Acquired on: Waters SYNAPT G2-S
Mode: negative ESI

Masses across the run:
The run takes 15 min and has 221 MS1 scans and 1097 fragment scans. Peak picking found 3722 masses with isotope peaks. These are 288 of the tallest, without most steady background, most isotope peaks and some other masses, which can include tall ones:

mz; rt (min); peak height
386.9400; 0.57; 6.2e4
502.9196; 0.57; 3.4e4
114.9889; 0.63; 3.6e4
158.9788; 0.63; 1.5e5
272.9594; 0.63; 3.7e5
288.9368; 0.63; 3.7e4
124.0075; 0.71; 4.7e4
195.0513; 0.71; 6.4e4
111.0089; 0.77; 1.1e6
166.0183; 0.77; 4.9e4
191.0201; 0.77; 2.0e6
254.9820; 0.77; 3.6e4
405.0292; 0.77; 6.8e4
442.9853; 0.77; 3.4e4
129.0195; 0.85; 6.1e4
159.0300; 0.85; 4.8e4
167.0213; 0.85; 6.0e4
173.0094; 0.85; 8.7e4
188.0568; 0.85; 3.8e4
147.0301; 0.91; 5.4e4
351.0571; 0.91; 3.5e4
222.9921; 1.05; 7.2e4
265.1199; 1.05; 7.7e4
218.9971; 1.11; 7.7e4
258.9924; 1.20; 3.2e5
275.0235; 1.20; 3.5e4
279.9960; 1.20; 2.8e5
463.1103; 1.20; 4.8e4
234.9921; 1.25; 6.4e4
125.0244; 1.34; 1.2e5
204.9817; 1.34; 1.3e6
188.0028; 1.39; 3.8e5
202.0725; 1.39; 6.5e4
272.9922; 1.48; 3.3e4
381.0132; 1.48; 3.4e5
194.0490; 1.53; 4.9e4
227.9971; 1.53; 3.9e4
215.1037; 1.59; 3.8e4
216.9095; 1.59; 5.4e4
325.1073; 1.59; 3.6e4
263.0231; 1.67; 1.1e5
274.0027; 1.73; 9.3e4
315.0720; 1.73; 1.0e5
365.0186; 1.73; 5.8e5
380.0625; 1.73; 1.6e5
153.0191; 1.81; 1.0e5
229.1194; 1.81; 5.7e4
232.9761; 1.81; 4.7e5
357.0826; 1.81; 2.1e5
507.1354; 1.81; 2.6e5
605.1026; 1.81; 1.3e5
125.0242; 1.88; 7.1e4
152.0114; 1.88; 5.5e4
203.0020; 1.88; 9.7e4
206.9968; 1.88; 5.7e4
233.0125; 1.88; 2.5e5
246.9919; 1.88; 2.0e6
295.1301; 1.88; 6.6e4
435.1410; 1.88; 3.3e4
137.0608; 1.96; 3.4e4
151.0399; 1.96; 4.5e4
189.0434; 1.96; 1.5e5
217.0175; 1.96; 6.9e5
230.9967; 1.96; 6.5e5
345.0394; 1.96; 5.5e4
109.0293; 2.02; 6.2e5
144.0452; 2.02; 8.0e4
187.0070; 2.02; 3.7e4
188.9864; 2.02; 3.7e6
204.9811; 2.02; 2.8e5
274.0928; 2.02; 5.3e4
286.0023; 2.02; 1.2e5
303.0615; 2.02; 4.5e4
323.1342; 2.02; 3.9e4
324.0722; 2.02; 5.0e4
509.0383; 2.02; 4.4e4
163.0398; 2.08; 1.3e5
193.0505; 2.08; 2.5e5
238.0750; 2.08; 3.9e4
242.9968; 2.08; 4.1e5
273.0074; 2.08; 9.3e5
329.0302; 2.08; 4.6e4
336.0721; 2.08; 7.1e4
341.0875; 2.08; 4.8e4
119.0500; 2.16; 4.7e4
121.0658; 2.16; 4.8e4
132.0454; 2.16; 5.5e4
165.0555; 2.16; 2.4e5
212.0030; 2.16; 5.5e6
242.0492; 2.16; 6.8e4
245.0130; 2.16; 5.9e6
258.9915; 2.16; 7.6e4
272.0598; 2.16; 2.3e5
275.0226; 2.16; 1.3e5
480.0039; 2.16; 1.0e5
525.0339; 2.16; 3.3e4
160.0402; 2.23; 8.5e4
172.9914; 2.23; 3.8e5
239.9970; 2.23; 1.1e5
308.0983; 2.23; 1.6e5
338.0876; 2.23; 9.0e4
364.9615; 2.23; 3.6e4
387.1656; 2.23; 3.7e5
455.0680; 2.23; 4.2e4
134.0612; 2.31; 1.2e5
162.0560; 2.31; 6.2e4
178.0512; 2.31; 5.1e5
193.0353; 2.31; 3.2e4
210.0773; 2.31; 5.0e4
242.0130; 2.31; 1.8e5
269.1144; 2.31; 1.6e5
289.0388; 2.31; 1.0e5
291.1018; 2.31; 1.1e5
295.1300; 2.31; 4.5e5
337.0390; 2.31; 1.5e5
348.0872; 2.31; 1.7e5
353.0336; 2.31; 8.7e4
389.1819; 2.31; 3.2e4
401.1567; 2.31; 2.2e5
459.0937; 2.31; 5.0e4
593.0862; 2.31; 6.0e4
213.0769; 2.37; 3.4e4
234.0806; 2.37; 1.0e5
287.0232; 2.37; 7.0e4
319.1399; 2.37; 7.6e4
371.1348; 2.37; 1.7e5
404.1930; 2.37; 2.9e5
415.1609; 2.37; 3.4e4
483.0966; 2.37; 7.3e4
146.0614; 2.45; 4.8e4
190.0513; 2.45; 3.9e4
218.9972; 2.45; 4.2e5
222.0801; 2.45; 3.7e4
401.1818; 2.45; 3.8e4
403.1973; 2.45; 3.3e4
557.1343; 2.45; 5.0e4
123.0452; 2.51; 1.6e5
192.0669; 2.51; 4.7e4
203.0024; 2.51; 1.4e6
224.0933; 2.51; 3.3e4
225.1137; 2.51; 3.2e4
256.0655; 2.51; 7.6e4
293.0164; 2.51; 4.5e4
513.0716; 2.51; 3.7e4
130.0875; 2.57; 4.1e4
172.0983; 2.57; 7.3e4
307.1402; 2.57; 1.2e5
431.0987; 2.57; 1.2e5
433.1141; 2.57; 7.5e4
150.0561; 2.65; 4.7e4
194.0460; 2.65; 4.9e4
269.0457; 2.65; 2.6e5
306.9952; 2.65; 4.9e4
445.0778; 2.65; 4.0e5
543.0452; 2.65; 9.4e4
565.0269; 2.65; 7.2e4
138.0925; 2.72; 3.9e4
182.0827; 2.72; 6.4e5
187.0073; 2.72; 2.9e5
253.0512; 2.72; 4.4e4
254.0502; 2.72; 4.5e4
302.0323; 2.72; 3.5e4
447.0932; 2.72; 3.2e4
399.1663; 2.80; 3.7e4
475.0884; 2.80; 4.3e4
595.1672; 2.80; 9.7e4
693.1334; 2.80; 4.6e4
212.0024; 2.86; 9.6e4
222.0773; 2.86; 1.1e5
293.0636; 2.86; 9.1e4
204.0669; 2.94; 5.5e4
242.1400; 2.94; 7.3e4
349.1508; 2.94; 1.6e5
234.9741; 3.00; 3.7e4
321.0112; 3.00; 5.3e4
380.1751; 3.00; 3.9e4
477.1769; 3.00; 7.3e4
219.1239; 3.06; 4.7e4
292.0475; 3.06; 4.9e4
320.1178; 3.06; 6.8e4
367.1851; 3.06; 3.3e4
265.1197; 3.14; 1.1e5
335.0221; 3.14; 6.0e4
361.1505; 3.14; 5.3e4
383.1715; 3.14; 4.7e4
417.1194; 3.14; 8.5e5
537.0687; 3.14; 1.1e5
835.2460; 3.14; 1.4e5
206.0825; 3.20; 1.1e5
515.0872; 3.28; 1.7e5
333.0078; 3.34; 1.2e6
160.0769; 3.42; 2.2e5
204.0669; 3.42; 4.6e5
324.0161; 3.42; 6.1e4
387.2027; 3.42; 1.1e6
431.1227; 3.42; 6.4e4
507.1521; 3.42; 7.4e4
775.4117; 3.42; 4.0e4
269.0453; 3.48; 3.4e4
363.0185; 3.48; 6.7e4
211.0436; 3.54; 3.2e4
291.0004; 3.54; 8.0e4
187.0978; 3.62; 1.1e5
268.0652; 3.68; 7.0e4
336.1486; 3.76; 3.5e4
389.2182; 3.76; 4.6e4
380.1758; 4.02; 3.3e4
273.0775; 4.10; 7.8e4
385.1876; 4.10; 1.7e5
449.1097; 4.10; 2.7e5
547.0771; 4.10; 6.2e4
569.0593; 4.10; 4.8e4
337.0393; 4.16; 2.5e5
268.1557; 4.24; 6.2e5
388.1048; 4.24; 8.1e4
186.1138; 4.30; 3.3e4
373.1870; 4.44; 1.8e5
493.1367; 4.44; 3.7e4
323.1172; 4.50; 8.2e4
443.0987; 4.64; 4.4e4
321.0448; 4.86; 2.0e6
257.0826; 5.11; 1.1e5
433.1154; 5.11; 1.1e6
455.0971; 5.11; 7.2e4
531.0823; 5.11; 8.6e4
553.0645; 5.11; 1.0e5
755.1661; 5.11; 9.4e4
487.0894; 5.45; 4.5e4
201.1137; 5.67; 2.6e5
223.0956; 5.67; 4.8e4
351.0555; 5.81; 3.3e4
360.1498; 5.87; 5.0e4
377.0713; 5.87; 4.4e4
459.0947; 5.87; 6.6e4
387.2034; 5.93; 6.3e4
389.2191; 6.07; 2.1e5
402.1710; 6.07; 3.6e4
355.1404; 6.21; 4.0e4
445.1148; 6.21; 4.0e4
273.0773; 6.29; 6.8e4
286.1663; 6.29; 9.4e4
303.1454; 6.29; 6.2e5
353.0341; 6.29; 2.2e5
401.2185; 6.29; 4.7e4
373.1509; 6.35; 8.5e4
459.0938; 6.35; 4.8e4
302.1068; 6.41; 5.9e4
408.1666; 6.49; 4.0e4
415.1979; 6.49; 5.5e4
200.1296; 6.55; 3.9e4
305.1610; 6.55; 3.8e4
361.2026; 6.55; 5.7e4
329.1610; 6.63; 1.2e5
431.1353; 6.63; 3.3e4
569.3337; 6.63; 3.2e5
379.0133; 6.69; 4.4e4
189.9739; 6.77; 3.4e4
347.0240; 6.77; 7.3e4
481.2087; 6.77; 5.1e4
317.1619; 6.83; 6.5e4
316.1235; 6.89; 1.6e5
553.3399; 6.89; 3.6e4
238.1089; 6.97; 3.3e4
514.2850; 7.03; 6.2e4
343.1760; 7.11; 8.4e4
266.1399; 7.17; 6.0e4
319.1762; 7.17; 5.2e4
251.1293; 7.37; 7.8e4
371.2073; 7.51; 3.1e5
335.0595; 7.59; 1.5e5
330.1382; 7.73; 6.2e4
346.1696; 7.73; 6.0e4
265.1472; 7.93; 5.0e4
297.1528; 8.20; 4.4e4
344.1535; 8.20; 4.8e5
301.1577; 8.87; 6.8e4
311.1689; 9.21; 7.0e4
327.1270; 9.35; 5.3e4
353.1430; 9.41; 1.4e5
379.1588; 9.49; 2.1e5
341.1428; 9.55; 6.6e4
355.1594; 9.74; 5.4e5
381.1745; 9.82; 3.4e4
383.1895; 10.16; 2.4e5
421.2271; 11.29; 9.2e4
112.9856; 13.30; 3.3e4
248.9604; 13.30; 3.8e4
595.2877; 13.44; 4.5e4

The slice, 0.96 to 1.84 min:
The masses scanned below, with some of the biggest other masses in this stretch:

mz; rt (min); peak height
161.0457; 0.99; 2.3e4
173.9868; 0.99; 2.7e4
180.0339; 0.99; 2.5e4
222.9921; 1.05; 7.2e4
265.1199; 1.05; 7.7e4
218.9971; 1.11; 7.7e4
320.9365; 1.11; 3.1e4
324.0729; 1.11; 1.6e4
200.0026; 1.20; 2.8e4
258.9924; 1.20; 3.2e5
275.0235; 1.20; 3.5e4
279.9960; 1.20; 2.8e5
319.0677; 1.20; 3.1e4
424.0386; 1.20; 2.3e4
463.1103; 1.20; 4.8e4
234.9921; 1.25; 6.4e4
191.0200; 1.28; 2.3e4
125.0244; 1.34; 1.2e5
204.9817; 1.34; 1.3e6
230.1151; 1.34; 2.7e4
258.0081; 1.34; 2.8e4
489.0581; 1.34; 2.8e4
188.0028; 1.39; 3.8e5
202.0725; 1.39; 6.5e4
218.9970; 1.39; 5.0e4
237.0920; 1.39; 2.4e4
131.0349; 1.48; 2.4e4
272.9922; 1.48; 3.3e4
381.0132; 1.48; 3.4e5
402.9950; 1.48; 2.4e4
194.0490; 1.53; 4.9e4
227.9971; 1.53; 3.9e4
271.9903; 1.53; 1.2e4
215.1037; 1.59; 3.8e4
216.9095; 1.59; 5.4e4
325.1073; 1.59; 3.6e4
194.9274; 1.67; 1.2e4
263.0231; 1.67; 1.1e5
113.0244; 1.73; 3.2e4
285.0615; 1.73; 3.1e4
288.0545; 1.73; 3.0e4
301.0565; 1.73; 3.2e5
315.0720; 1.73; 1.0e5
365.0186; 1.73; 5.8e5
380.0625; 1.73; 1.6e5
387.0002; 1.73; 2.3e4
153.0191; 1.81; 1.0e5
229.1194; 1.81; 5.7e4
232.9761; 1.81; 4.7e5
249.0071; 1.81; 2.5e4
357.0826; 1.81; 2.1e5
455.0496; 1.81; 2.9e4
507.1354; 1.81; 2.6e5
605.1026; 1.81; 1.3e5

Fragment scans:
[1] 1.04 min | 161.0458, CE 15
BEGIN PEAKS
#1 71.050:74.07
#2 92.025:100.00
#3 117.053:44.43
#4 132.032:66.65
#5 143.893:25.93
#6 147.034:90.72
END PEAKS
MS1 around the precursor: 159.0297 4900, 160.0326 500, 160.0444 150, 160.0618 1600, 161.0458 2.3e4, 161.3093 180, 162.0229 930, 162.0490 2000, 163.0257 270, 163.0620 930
Composition C6H9O5-; not identified further. A better scan would help confirm this.

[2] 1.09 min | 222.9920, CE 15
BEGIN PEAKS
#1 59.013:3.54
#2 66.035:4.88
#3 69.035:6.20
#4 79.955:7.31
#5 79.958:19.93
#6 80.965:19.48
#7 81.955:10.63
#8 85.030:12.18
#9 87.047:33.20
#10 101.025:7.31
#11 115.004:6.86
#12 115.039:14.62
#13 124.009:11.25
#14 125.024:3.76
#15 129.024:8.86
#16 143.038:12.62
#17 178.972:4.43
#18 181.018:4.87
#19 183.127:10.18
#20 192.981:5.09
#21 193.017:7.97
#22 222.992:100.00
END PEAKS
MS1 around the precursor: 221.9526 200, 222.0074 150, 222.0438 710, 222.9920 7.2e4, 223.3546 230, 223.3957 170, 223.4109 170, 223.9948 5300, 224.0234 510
Best ion formula, uncertain: C6H7O7S-.
Assigned peaks: 59.013 C2H3O2-; 69.035 C4H5O-; 80.965 HO3S-; 85.030 C4H5O2-; 87.047 C4H7O2-; 101.025 C4H5O3-; 115.004 C4H3O4-; 115.039 C5H7O3-; 125.024 C6H5O3- loss of H2O4S; 192.981 C5H5O6S- loss of CH2O; 222.992 C6H7O7S- precursor

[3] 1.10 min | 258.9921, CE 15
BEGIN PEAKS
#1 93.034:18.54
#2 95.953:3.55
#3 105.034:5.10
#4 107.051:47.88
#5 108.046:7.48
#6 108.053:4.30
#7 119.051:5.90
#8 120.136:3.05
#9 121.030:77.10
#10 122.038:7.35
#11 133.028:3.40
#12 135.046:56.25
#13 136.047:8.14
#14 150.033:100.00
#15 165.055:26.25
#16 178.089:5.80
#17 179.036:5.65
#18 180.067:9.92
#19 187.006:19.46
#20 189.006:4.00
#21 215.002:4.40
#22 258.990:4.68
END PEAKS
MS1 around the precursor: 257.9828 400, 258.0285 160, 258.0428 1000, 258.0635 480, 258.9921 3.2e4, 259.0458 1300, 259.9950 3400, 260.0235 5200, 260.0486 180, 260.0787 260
Ion C9H7O7S-, likely [M-H]- of C9H8O7S; structure open.
Assigned peaks: 93.034 C6H5O-; 105.034 C7H5O-; 107.051 C7H7O-; 119.051 C8H7O-; 121.030 C7H5O2-; 135.046 C8H7O2-; 179.036 C9H7O4- loss of SO3; 187.006 C7H7O4S- loss of C2O3; 215.002 C8H7O5S- loss of CO2; 258.990 C9H7O7S- precursor
Structure candidates for C9H8O7S [M-H]-, most likely first: 2-oxo-3-[4-(sulfooxy)phenyl]propanoic acid, O=C(O)C(=O)Cc1ccc(OS(=O)(=O)O)cc1 11%; none of these 89%

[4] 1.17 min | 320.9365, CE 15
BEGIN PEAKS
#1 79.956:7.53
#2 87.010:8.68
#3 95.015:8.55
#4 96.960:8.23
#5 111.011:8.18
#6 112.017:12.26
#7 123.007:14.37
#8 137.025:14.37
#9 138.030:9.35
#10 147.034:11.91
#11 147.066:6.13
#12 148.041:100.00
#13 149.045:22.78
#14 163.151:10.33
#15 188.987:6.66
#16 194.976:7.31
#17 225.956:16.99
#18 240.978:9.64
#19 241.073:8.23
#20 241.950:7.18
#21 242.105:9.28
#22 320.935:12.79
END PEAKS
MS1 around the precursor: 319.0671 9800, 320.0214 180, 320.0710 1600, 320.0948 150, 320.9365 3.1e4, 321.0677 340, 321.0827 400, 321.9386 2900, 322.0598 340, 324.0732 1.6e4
No formula scored well. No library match.

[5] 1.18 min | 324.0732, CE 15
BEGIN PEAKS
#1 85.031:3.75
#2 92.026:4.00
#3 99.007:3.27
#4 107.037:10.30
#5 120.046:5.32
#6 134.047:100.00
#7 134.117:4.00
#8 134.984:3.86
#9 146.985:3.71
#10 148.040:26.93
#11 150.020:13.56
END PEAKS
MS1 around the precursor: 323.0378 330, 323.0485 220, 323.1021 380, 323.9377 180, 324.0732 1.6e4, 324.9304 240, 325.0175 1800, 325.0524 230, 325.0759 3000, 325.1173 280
Best ion formula, uncertain: C14H14NO8-. A better scan would help confirm this.
Assigned peaks: 120.046 C7H6NO-; 134.047 C4H8NO4-; 148.040 C8H6NO2-; 150.020 C7H4NO3-

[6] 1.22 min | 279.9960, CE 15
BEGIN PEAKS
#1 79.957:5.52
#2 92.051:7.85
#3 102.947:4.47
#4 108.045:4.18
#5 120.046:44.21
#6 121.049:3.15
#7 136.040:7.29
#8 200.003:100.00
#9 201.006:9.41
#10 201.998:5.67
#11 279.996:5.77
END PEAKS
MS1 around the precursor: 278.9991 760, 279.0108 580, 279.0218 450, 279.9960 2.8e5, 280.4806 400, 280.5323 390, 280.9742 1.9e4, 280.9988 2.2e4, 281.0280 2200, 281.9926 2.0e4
Candidate ion formulas, none certain: C8H10NO6S2- 0.56. If right, neutral C8H11NO6S2, [M-H]-. If C8H10NO6S2-: assigned product ions: 200.003 C7H6NO4S-, 136.040 C7H6NO2-, 120.046 C7H6NO-, 108.045 C6H6NO-, 92.051 C6H6N-. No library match.

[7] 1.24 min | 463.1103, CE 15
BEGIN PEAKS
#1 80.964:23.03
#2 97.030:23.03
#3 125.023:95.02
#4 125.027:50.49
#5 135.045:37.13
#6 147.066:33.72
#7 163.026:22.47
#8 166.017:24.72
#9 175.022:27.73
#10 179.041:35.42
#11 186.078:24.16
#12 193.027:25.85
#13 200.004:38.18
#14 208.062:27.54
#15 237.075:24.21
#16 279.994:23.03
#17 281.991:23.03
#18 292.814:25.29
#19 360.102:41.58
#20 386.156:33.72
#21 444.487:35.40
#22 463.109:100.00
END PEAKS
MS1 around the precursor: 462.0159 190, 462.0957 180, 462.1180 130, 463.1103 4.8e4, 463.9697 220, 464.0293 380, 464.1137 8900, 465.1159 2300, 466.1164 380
Candidate ion formulas, none certain: C19H19N4O10- 0.19. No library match.

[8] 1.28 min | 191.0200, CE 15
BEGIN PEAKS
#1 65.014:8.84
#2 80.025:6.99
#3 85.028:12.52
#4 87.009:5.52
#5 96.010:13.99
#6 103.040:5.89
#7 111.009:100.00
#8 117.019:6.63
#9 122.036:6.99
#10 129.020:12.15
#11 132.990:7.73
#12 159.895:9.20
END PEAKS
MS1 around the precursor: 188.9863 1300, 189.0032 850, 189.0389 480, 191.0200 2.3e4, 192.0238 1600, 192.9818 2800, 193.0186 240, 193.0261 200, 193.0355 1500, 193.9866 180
Tentatively Citric acid, O=C(O)CC(O)(CC(=O)O)C(=O)O or a related isomer (C6H8O7, [M-H]-). Class: Carboxylic acids and derivatives.
Assigned peaks: 85.028 C4H5O2-; 87.009 C3H3O3-; 103.040 C4H7O3- loss of C2O4; 111.009 C5H3O3- loss of CH4O4; 117.019 C4H5O4- loss of C2H2O3; 129.020 C5H5O4- loss of CH2O3
Structure candidates for C6H8O7 [M-H]-, most likely first: Citric acid, O=C(O)CC(O)(CC(=O)O)C(=O)O 44%; 2-(dioxiran-3-ylmethyl)-2-hydroxybutanedioic acid, O=C(O)CC(O)(CC1OO1)C(=O)O 5%; 4,5-dehydro-glucuronic acid, O=C(O)C1=C(O)C(O)C(O)C(O)O1 4%; none of these 47%

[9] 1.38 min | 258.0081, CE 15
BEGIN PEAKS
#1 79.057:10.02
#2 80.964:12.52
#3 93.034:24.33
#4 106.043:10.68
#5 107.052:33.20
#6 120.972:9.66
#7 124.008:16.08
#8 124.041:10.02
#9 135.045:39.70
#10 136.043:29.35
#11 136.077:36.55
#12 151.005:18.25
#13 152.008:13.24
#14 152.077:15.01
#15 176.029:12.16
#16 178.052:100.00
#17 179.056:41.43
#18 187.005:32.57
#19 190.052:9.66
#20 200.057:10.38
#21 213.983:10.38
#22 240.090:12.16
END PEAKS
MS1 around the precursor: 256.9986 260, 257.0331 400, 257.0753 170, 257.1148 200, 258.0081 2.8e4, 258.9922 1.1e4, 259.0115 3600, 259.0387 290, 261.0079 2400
Best ion formula, uncertain: C9H8NO6S-. Some main peaks are unassigned, so the spectrum may be mixed.

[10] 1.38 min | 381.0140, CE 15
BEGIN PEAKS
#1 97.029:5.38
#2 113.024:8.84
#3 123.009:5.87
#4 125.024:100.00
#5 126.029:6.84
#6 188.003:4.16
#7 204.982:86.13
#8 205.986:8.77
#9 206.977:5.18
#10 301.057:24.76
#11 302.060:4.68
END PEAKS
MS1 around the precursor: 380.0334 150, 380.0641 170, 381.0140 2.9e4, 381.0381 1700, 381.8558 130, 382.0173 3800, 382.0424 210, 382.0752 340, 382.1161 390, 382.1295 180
Ion C12H13O12S-, likely [M-H]- of C12H14O12S; structure open. Class: Organooxygen compounds.
Assigned peaks: 97.029 C5H5O2-; 113.024 C5H5O3-; 125.024 C6H5O3-; 204.982 C6H5O6S-; 301.057 C12H13O9- loss of SO3

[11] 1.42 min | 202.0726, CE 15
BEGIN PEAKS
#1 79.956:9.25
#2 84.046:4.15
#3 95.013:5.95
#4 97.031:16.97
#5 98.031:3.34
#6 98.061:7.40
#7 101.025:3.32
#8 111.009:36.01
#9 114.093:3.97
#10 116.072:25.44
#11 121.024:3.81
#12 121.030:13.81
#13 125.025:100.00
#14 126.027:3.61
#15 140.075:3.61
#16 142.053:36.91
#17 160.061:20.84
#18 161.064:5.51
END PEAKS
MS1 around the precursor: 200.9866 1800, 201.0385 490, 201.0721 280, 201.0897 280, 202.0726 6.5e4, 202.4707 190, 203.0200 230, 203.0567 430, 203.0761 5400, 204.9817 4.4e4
Best ion formula, uncertain: C8H12NO5-.
Assigned peaks: 84.046 C4H6NO-; 95.013 C5H3O2-; 97.031 C5H5O2-; 98.061 C5H8NO-; 111.009 C5H3O3- loss of C3H9NO2; 116.072 C5H10NO2- loss of C3H2O3; 121.030 C7H5O2-; 125.025 C6H5O3- loss of C2H7NO2; 160.061 C6H10NO4- loss of C2H2O

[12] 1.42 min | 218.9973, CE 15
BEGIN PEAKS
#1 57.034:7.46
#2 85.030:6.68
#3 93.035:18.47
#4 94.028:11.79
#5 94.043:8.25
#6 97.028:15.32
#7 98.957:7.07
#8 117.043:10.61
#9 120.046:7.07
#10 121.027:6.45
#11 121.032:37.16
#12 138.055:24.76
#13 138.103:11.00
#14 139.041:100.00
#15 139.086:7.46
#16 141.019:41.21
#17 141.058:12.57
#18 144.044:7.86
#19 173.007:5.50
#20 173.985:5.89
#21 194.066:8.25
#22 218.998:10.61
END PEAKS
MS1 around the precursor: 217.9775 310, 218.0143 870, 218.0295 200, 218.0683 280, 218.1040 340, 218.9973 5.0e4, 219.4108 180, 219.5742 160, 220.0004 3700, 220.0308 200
Ion C7H7O6S-, likely [M-H]- of C7H8O6S; structure open. Class: Organic sulfuric acids and derivatives. A better scan would help confirm this.
Assigned peaks: 57.034 C3H5O-; 85.030 C4H5O2-; 93.035 C6H5O-; 139.041 C7H7O3- loss of SO3; 141.019 C6H5O4- loss of CH2O2S; 218.998 C7H7O6S- precursor

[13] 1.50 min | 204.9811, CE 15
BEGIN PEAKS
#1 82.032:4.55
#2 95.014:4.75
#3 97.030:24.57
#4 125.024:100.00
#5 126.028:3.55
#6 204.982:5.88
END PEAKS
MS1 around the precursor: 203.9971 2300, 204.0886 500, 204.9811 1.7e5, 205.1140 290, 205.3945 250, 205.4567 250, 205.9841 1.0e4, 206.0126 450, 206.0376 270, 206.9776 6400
Ion C6H5O6S-, likely [M-H]- of C6H6O6S; structure open. Class: Organic sulfuric acids and derivatives.
Assigned peaks: 95.014 C5H3O2-; 97.030 C5H5O2-; 125.024 C6H5O3- loss of SO3; 204.982 C6H5O6S- precursor
Structure candidates for C6H6O6S [M-H]-, most likely first: Pyrogallol-2-O-sulfate, O=S(=O)(O)Oc1c(O)cccc1O 6%; 4-hydroxycatechol sulfate, O=S(=O)(O)Oc1cc(O)ccc1O 6%; Pyrogallol-1-O-sulphate, O=S(=O)(O)Oc1cccc(O)c1O 4%; (3,4-dihydroxyphenyl) hydrogen sulfate, O=S(=O)(O)Oc1ccc(O)c(O)c1 (in silico) 4%; none of these 80%

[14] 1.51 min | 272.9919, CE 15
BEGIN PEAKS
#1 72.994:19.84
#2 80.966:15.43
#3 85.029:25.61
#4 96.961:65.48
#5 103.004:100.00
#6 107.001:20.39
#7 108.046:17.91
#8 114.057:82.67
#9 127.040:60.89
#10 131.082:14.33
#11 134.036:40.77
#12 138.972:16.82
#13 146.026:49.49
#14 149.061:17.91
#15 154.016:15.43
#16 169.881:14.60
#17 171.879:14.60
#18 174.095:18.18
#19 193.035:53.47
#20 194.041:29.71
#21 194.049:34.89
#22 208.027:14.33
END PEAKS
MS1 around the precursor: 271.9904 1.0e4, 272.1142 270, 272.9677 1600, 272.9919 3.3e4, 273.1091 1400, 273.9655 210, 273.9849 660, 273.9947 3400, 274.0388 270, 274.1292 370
Best ion formula, uncertain: C6H9O10S-. Some main peaks are unassigned, so the spectrum may be mixed.

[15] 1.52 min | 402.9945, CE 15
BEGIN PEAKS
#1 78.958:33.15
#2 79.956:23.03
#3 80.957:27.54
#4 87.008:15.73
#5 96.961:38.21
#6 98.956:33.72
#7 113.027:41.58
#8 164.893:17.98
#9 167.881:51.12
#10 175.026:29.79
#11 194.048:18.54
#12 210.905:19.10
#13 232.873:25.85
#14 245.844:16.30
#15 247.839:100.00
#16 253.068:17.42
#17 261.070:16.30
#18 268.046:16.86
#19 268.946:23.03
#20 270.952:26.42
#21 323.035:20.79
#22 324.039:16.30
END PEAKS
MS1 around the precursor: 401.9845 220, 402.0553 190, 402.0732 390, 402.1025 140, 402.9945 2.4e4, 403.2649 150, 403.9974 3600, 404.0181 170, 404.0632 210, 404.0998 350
Elutes with scan 10, and the two masses fit one molecule, C12H14O12S, as [M-H]- there and [M+Na-2H]- here. That would make the ion C12H12NaO12S-.

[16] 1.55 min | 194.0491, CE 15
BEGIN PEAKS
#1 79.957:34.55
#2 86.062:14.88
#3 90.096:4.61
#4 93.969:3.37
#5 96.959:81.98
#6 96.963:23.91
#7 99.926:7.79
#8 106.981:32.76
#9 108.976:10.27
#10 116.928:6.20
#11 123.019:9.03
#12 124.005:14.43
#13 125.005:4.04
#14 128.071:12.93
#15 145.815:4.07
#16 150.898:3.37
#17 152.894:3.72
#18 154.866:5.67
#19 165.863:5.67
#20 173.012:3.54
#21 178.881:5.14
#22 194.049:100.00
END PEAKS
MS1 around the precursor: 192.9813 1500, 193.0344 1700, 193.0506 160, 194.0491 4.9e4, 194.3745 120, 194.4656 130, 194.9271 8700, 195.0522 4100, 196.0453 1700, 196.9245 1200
Best ion formula, uncertain: C6H12NO4S-.
Assigned peaks: 86.062 C4H8NO-; 96.959 HO4S- loss of C6H11N; 106.981 C2H3O3S- loss of C4H9NO; 128.071 C6H10NO2- loss of H2O2S; 194.049 C6H12NO4S- precursor
Structure candidates for C6H13NO4S [M-H]-, most likely first: MES, O=S(=O)(O)CCN1CCOCC1 11%; O=S(=O)(O)OCCCCN1CC1 (in silico) 5%; none of these 84%

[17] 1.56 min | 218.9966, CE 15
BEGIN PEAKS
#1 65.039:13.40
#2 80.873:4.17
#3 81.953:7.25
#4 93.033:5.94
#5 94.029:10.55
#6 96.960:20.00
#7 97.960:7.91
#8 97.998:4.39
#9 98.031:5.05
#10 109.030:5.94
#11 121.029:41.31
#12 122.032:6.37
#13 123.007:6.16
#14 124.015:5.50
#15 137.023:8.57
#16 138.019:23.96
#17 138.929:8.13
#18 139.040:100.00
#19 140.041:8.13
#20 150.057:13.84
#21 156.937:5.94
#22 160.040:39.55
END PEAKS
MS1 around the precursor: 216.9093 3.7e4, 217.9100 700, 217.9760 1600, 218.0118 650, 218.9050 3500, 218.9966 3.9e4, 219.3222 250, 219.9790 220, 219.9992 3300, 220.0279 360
Ion C7H7O6S-, likely [M-H]- of C7H8O6S; structure open. A better scan would help confirm this.
Assigned peaks: 65.039 C5H5-; 93.033 C6H5O-; 96.960 HO4S-; 109.030 C6H5O2-; 121.029 C7H5O2- loss of H2O4S; 137.023 C7H5O3- loss of H2O3S; 139.040 C7H7O3- loss of SO3

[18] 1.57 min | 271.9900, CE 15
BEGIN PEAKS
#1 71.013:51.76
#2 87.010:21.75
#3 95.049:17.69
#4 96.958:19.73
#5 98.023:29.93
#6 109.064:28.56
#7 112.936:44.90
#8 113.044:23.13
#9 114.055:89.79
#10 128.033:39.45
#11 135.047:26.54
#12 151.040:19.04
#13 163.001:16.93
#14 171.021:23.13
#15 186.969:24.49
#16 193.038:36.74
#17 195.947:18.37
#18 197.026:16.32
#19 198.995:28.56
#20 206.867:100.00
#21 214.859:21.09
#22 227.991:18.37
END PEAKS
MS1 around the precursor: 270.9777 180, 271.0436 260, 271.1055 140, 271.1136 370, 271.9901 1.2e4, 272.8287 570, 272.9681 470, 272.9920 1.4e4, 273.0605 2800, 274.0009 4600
No formula scored well. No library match.

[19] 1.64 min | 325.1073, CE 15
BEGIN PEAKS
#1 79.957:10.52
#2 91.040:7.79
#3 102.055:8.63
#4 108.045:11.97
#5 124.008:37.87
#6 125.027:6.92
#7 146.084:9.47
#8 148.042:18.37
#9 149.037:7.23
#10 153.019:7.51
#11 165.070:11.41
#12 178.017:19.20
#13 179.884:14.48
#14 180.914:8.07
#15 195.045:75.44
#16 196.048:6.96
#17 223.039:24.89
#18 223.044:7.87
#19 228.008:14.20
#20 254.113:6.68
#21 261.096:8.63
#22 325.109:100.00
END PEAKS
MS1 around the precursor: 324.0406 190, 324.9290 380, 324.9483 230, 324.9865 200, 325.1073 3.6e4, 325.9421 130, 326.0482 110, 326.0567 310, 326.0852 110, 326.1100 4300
Candidate ion formulas, none certain: C11H21N2O7S- 0.19. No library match.

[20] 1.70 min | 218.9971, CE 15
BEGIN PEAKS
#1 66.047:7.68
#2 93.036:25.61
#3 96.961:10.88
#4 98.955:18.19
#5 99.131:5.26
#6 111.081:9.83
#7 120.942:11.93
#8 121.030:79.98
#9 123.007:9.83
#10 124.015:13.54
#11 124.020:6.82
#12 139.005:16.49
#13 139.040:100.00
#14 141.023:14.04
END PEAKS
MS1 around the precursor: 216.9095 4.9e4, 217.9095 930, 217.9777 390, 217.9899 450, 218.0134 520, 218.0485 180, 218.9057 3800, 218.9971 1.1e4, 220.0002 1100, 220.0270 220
Ion C7H7O6S-, likely [M-H]- of C7H8O6S; structure open. Class: Organic sulfuric acids and derivatives.
Assigned peaks: 93.036 C6H5O-; 96.961 HO4S-; 121.030 C7H5O2- loss of H2O4S; 139.040 C7H7O3- loss of SO3

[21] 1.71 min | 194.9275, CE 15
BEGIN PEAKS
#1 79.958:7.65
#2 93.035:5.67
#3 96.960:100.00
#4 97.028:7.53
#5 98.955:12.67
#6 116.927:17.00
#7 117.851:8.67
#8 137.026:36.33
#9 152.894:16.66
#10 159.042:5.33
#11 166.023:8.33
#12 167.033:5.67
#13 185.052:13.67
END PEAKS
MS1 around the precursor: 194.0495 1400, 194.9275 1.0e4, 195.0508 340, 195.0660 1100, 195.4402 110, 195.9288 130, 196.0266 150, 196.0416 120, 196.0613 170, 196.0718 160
Reads as inorganic or metal-containing ion.

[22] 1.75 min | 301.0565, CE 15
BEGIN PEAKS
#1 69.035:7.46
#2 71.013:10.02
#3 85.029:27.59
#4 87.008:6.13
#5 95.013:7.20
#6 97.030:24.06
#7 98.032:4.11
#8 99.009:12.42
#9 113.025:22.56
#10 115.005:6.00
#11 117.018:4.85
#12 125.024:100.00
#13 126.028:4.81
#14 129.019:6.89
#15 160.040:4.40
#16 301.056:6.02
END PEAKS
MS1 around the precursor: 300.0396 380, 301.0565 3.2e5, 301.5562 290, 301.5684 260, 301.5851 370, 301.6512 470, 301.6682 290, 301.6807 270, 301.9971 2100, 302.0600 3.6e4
Ion C12H13O9-, likely [M-H]- of C12H14O9; structure open. Class: Organooxygen compounds.
Assigned peaks: 69.035 C4H5O-; 71.013 C3H3O2-; 85.029 C4H5O2-; 87.008 C3H3O3-; 95.013 C5H3O2-; 97.030 C5H5O2-; 99.009 C4H3O3-; 113.025 C5H5O3-; 115.005 C4H3O4-; 117.018 C4H5O4-; 125.024 C6H5O3-; 129.019 C5H5O4-; 301.056 C12H13O9- precursor
Structure candidates for C12H14O9 [M-H]-, most likely first: O=C(O)C1OC(Oc2ccc(O)cc2O)C(O)C(O)C1O 11%; O=C(O)C1OC(Oc2cc(O)cc(O)c2)C(O)C(O)C1O 8%; Cc1occc(=O)c1OC1OC(C(=O)O)C(O)C(O)C1O (in silico) 3%; none of these 78%

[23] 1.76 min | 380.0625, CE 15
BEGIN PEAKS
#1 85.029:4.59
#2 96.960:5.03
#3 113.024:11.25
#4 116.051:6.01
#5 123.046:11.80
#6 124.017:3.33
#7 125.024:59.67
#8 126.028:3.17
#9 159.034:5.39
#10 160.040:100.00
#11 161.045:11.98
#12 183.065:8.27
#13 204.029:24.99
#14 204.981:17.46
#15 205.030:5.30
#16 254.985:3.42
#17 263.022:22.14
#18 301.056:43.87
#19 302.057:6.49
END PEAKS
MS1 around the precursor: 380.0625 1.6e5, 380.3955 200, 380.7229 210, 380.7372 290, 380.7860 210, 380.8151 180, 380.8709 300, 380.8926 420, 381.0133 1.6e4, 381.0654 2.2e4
Ion C16H14NO10-, likely [M-H]- of C16H15NO10; structure open. A better scan would help confirm this.
Assigned peaks: 85.029 C4H5O2-; 113.024 C5H5O3-; 116.051 C8H6N-; 123.046 C7H7O2-; 125.024 C6H5O3-; 160.040 C9H6NO2-; 204.029 C10H6NO4-

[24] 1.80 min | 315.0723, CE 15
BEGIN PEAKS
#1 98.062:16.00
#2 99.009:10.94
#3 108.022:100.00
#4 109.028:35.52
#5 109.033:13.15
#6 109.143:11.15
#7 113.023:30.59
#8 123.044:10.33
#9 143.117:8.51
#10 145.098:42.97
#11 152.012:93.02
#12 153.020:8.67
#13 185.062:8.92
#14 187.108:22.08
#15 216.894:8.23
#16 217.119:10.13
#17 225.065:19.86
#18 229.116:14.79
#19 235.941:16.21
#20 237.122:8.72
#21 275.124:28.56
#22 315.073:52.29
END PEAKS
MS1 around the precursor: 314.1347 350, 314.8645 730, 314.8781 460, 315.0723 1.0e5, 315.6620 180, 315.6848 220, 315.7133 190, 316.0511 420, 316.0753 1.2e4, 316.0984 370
Tentatively gentisic acid 5-O-beta-glucoside, O=C(O)c1cc(OC2OC(CO)C(O)C(O)C2O)ccc1O or a related isomer (C13H16O9, [M-H]-).
Assigned peaks: 99.009 C4H3O3-; 109.028 C6H5O2-; 113.023 C5H5O3-; 123.044 C7H7O2-; 153.020 C7H5O4-; 185.062 C12H9O2-; 315.073 C13H15O9- precursor
Structure candidates for C13H16O9 [M-H]-, most likely first: gentisic acid 5-O-beta-glucoside, O=C(O)c1cc(OC2OC(CO)C(O)C(O)C2O)ccc1O 31%; 2,3-dihydroxybenzoic acid 3-O-glucoside, O=C(O)c1cccc(OC2OC(CO)C(O)C(O)C2O)c1O 8%; 2,5-dihydroxybenzoic acid 2-O-glucoside, O=C(O)c1cc(O)ccc1OC1OC(CO)C(O)C(O)C1O 6%; Protocatechuic acid 4-O-beta-glucoside, O=C(O)c1ccc(OC2OC(CO)C(O)C(O)C2O)c(O)c1 5%; none of these 50%

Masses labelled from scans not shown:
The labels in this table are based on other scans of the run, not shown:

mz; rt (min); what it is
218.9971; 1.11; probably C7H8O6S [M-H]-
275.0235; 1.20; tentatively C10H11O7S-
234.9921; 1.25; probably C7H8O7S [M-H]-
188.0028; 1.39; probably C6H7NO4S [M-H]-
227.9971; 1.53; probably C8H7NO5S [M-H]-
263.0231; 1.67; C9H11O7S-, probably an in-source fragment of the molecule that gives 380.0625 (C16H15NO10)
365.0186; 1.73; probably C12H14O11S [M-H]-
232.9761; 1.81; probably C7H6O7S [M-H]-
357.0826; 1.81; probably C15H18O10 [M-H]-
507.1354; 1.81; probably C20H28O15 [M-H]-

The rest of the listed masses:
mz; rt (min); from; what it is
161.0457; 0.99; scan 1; probably C6H9O5-
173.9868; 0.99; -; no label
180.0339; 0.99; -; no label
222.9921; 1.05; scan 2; tentatively C6H7O7S-
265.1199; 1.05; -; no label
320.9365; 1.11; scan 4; no label
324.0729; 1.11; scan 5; tentatively C14H14NO8-
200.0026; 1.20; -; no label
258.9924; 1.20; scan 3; probably C9H8O7S [M-H]-
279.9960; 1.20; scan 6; no label
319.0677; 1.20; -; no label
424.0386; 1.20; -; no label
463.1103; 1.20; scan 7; no label
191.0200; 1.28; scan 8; tentatively Citric acid or an isomer, C6H8O7 [M-H]-
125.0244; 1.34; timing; probably an in-source fragment of the molecule that gives 204.9817 (C6H6O6S)
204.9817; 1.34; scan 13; probably C6H6O6S [M-H]-
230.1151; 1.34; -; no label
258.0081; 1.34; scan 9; tentatively C9H8NO6S- (the spectrum may be mixed)
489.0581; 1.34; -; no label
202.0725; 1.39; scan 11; tentatively C8H12NO5-
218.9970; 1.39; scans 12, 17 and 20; probably C7H8O6S [M-H]-
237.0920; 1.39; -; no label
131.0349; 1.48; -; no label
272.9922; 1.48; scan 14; tentatively C6H9O10S- (the spectrum may be mixed)
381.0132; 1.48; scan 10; probably C12H14O12S [M-H]-
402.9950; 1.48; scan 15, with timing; probably [M+Na-2H]- of the molecule that gives 381.0132 (C12H14O12S)
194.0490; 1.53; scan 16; tentatively C6H12NO4S-
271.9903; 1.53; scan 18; no label
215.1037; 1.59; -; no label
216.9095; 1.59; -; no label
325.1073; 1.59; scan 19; no label
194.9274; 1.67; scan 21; probably an inorganic or metal-containing ion
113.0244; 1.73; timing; probably an in-source fragment of the molecule that gives 315.0720 (tentatively gentisic acid 5-O-beta-glucoside or an isomer)
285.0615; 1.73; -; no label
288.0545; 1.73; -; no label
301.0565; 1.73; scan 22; probably C12H14O9 [M-H]-
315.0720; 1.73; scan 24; tentatively gentisic acid 5-O-beta-glucoside or an isomer, C13H16O9 [M-H]-
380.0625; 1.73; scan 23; probably C16H15NO10 [M-H]-
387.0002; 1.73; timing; probably [M+Na-2H]- of the molecule that gives 365.0186 (C12H14O11S)
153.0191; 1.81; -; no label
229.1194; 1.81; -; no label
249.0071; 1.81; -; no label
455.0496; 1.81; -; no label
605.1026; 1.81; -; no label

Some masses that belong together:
- At 1.34 min, 2 masses probably come from one molecule, C6H6O6S: 204.9817 [M-H]- and 125.0244 fragment.
- At 1.48 min, 2 masses probably come from one molecule, C12H14O12S: 381.0132 [M-H]- and 402.9950 [M+Na-2H]-.
- At 1.73 min, 2 masses probably come from one molecule, tentatively gentisic acid 5-O-beta-glucoside or an isomer (C13H16O9): 315.0720 [M-H]- and 113.0244 fragment.
- At 1.73 min, 2 masses probably come from one molecule, C16H15NO10: 380.0625 [M-H]- and 263.0231 fragment.
- At 1.73 min, 2 masses probably come from one molecule, C12H14O11S: 365.0186 [M-H]- and 387.0002 [M+Na-2H]-.